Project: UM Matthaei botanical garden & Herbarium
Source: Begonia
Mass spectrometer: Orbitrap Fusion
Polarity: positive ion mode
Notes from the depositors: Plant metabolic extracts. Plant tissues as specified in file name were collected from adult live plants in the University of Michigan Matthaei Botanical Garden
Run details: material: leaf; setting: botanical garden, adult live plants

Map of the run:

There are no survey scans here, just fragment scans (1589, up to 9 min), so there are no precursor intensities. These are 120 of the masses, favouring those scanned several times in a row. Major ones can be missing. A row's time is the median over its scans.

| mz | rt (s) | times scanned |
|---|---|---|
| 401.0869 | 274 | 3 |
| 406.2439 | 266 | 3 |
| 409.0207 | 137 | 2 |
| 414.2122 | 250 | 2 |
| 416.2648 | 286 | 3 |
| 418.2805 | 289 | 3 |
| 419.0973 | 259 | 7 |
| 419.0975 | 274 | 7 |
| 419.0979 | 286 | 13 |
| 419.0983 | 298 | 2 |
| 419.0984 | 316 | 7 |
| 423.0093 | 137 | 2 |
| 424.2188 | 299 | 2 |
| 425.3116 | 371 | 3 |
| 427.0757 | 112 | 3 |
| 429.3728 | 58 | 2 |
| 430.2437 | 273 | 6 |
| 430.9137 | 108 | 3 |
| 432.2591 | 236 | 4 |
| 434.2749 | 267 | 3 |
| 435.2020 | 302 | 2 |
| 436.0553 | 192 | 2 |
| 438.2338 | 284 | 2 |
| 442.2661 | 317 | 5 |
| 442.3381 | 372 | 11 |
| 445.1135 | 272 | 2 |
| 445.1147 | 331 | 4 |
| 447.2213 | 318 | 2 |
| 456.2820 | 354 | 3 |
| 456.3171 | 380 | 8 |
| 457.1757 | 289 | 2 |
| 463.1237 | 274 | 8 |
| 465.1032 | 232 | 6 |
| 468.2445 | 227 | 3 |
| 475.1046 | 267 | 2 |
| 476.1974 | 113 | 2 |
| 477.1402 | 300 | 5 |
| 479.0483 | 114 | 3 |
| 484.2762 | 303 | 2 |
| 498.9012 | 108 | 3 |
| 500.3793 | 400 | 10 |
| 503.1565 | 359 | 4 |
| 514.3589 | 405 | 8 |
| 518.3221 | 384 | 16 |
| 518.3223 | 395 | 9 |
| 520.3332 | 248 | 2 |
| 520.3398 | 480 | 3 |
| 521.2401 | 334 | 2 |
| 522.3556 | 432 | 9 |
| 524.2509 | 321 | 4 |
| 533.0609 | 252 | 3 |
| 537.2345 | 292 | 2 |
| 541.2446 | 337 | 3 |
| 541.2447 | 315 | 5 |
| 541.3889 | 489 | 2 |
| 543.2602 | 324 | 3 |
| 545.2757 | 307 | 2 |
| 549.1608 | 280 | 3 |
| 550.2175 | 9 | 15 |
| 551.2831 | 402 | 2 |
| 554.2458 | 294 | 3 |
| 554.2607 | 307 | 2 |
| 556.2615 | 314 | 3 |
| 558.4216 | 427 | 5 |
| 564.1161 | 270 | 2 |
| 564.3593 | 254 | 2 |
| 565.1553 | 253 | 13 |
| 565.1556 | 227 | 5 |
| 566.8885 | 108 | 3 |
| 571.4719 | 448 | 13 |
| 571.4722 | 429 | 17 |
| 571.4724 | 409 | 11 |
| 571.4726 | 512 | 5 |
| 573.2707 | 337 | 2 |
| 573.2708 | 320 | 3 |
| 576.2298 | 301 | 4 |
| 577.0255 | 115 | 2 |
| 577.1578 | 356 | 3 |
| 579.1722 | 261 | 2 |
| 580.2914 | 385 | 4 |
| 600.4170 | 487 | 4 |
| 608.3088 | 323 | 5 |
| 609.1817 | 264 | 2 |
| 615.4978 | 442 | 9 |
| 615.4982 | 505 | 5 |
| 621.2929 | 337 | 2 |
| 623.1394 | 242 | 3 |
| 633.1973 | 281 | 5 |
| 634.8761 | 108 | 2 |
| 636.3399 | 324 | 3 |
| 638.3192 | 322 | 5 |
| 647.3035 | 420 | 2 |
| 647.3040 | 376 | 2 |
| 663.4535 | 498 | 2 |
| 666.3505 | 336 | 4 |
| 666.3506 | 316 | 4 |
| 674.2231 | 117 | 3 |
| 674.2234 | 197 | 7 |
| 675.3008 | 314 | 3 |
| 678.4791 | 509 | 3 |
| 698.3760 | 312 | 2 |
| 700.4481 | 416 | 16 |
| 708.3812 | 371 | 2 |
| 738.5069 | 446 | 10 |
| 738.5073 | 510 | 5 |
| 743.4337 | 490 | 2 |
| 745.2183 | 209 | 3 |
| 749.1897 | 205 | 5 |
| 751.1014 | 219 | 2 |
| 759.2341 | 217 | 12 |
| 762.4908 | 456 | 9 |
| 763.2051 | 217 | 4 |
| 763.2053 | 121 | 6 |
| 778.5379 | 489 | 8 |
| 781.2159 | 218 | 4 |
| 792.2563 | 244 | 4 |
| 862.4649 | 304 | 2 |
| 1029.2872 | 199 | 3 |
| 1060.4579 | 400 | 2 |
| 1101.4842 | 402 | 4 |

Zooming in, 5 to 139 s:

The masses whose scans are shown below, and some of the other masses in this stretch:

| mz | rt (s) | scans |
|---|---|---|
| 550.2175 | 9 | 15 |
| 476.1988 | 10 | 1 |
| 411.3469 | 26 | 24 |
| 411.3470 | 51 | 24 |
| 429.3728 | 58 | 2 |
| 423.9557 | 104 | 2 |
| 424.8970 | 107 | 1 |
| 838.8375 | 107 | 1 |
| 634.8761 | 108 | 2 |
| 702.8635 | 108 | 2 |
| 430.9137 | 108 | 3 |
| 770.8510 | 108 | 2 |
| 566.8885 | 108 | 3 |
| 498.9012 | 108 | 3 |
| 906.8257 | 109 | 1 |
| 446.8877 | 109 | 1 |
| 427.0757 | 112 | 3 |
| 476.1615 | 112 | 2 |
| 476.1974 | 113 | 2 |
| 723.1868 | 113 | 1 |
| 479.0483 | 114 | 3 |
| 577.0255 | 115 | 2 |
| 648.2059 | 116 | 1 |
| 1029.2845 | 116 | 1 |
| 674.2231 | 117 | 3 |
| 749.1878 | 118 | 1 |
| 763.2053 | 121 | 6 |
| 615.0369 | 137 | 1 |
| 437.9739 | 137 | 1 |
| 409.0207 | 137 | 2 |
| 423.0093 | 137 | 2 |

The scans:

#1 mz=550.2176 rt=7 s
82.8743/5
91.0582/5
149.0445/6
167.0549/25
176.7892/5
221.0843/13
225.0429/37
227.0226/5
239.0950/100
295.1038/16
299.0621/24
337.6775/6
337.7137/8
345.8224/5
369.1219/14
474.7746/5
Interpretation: Reads as siloxane background ion.

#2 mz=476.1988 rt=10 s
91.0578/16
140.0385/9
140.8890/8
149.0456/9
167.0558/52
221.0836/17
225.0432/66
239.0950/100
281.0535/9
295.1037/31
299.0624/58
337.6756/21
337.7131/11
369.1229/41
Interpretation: Reads as siloxane background ion.

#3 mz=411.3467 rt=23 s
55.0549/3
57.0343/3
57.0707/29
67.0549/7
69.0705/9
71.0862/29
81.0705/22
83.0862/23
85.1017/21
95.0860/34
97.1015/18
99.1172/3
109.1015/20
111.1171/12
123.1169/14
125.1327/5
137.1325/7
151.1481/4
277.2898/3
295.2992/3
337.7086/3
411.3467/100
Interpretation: Best ion formula, uncertain: C25H47O4+.
Peaks: 55.0549 = C4H7+; 57.0343 = C3H5O+; 57.0707 = C4H9+; 67.0549 = C5H7+; 69.0705 = C5H9+; 71.0862 = C5H11+; 81.0705 = C6H9+; 83.0862 = C6H11+; 85.1017 = C6H13+; 95.0860 = C7H11+; 97.1015 = C7H13+; 99.1172 = C7H15+; 109.1015 = C8H13+; 111.1171 = C8H15+; 123.1169 = C9H15+; 125.1327 = C9H17+; 137.1325 = C10H17+; 151.1481 = C11H19+; 277.2898 = C20H37+ (loss of C5H10O4); 295.2992 = C20H39O+ (loss of C5H8O3); 411.3467 = C25H47O4+ (precursor)

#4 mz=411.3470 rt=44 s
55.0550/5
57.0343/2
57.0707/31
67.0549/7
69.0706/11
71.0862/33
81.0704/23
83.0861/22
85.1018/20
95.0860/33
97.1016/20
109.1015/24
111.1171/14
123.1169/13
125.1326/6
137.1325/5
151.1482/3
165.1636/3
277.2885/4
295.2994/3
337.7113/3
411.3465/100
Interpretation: Best ion formula, uncertain: C25H47O4+.
Peaks: 55.0550 = C4H7+; 57.0343 = C3H5O+; 57.0707 = C4H9+; 67.0549 = C5H7+; 69.0706 = C5H9+; 71.0862 = C5H11+; 81.0704 = C6H9+; 83.0861 = C6H11+; 85.1018 = C6H13+; 95.0860 = C7H11+; 97.1016 = C7H13+; 109.1015 = C8H13+; 111.1171 = C8H15+; 123.1169 = C9H15+; 125.1326 = C9H17+; 137.1325 = C10H17+; 151.1482 = C11H19+; 165.1636 = C12H21+; 277.2885 = C20H37+ (loss of C5H10O4); 295.2994 = C20H39O+ (loss of C5H8O3); 411.3465 = C25H47O4+ (precursor)

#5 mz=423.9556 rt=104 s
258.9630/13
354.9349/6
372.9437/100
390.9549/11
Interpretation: Reads as inorganic or metal-containing ion.

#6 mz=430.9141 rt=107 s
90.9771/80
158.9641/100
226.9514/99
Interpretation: Reads as salt cluster ion.

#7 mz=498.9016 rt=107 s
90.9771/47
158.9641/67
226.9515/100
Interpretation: Reads as salt cluster ion.

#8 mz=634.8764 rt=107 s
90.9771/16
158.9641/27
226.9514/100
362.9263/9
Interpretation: Reads as salt cluster ion.

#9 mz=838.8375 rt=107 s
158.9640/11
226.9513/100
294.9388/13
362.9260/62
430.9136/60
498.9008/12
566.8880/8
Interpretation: Reads as salt cluster ion.

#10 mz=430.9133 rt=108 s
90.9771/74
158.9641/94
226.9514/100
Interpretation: Reads as salt cluster ion.

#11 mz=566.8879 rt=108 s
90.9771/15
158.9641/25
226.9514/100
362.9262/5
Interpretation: Reads as salt cluster ion.

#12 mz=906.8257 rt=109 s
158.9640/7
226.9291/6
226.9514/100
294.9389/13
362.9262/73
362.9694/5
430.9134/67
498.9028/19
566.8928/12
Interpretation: Reads as salt cluster ion.

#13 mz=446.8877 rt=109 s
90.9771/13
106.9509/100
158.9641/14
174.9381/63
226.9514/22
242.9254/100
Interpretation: Reads as inorganic or metal-containing ion.

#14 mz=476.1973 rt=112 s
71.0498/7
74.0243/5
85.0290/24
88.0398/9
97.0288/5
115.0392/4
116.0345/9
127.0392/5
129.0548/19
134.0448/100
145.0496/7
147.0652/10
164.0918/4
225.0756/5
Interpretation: By mass alone: 116.0345 C4H6NO3+, 97.0288 C5H5O2+, 88.0398 C3H6NO2+, 85.0290 C4H5O2+, 71.0498 C4H7O+.

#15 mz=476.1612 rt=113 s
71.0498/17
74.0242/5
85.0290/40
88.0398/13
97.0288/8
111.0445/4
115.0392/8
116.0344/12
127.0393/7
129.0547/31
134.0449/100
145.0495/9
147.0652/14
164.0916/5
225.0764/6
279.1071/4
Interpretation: Composition C16H30NO15+; not identified further. A better scan would help confirm this.
Peaks: 71.0498 = C4H7O+; 85.0290 = C4H5O2+; 97.0288 = C5H5O2+; 111.0445 = C6H7O2+; 115.0392 = C5H7O3+; 127.0393 = C6H7O3+; 129.0547 = C6H9O3+; 145.0495 = C6H9O4+; 147.0652 = C6H11O4+; 164.0916 = C6H14NO4+; 225.0764 = C11H13O5+; 279.1071 = C11H19O8+ (loss of C5H11NO7)

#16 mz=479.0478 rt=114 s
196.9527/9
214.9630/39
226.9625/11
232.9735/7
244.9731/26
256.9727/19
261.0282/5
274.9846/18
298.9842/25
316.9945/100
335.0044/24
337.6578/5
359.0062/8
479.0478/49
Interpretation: Reads as inorganic or metal-containing ion.

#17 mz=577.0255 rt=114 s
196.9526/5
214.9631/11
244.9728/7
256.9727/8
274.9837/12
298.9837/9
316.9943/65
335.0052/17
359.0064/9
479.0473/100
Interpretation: Formula candidates: C22H18NaO15S+ 0.09.

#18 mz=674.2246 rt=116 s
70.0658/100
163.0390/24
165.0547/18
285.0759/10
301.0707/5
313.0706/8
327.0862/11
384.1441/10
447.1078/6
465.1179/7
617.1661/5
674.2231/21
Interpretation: By mass alone: 70.0658 C4H8N+. Commonly read as 70.0658 (proline immonium), though other structures fit. Formula candidates: C36H36NO12+ 0.44.

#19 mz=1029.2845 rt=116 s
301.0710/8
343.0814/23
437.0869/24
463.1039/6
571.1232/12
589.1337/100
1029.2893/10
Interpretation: C48H53O25+; most likely C48H52O25 as [M+H]+. No structure assigned. A better scan would help confirm this.
Peaks: 301.0710 = C16H13O6+; 343.0814 = C18H15O7+; 437.0869 = C23H17O9+; 463.1039 = C25H19O9+; 571.1232 = C31H23O11+; 589.1337 = C31H25O12+; 1029.2893 = C48H53O25+ (precursor)

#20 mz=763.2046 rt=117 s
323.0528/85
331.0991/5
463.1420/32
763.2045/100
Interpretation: Best ion formula, uncertain: C33H40NaO19+. Likely class: Flavonoids.
Peaks: 323.0528 = C16H12NaO6+; 763.2045 = C33H40NaO19+ (precursor)

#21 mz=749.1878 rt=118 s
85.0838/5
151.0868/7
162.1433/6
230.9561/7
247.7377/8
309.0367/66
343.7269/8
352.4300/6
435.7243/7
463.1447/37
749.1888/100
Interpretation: Best ion formula, uncertain: C32H38NaO19+. This ion alone may not settle the call.
Peaks: 309.0367 = C15H10NaO6+; 749.1888 = C32H38NaO19+ (precursor)

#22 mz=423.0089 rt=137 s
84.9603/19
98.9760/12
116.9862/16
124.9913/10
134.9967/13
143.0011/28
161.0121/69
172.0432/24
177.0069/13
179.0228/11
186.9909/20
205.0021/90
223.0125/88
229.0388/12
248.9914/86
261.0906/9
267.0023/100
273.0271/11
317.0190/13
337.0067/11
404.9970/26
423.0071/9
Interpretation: Reads as metal adduct ion.

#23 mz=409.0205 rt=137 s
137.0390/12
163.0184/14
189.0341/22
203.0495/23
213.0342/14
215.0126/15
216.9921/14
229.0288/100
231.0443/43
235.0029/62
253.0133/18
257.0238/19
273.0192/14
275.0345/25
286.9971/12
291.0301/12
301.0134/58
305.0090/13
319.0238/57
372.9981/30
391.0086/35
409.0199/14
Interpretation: Reads as metal adduct ion.

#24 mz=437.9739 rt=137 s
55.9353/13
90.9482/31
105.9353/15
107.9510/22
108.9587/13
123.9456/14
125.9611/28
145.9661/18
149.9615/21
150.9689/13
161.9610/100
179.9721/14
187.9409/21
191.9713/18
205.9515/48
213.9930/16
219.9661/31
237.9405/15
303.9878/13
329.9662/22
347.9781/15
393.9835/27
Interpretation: Reads as inorganic or metal-containing ion.

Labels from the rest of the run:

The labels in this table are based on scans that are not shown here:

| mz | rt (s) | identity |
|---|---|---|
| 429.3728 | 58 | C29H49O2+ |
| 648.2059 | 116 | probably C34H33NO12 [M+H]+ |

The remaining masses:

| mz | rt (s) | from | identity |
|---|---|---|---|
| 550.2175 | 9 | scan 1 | probably a siloxane background ion |
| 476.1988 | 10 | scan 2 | probably a siloxane background ion |
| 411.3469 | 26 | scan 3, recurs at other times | tentatively C25H47O4+ (perhaps background, or a peak's tail) |
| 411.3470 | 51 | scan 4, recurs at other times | tentatively C25H47O4+ (perhaps background, or a peak's tail) |
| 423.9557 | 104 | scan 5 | probably an inorganic or metal-containing ion |
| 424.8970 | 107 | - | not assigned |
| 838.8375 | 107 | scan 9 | probably a salt cluster ion |
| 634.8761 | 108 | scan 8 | probably a salt cluster ion |
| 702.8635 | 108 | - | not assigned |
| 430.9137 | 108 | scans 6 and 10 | probably a salt cluster ion |
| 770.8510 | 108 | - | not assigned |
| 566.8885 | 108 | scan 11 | probably a salt cluster ion |
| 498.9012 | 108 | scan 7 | probably a salt cluster ion |
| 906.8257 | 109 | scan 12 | probably a salt cluster ion |
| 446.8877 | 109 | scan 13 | probably an inorganic or metal-containing ion |
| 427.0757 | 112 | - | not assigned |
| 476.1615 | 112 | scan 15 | probably C16H30NO15+ |
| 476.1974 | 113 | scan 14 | not assigned |
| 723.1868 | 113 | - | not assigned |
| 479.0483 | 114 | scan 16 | probably an inorganic or metal-containing ion |
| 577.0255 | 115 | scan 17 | not assigned |
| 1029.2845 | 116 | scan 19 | probably C48H52O25 [M+H]+ |
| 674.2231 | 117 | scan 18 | not assigned |
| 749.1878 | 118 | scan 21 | tentatively C32H38NaO19+ |
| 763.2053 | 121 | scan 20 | tentatively C33H40NaO19+ |
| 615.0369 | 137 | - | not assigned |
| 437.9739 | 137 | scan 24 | probably an inorganic or metal-containing ion |
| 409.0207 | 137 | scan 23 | probably a metal adduct ion |
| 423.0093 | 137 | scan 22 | probably a metal adduct ion |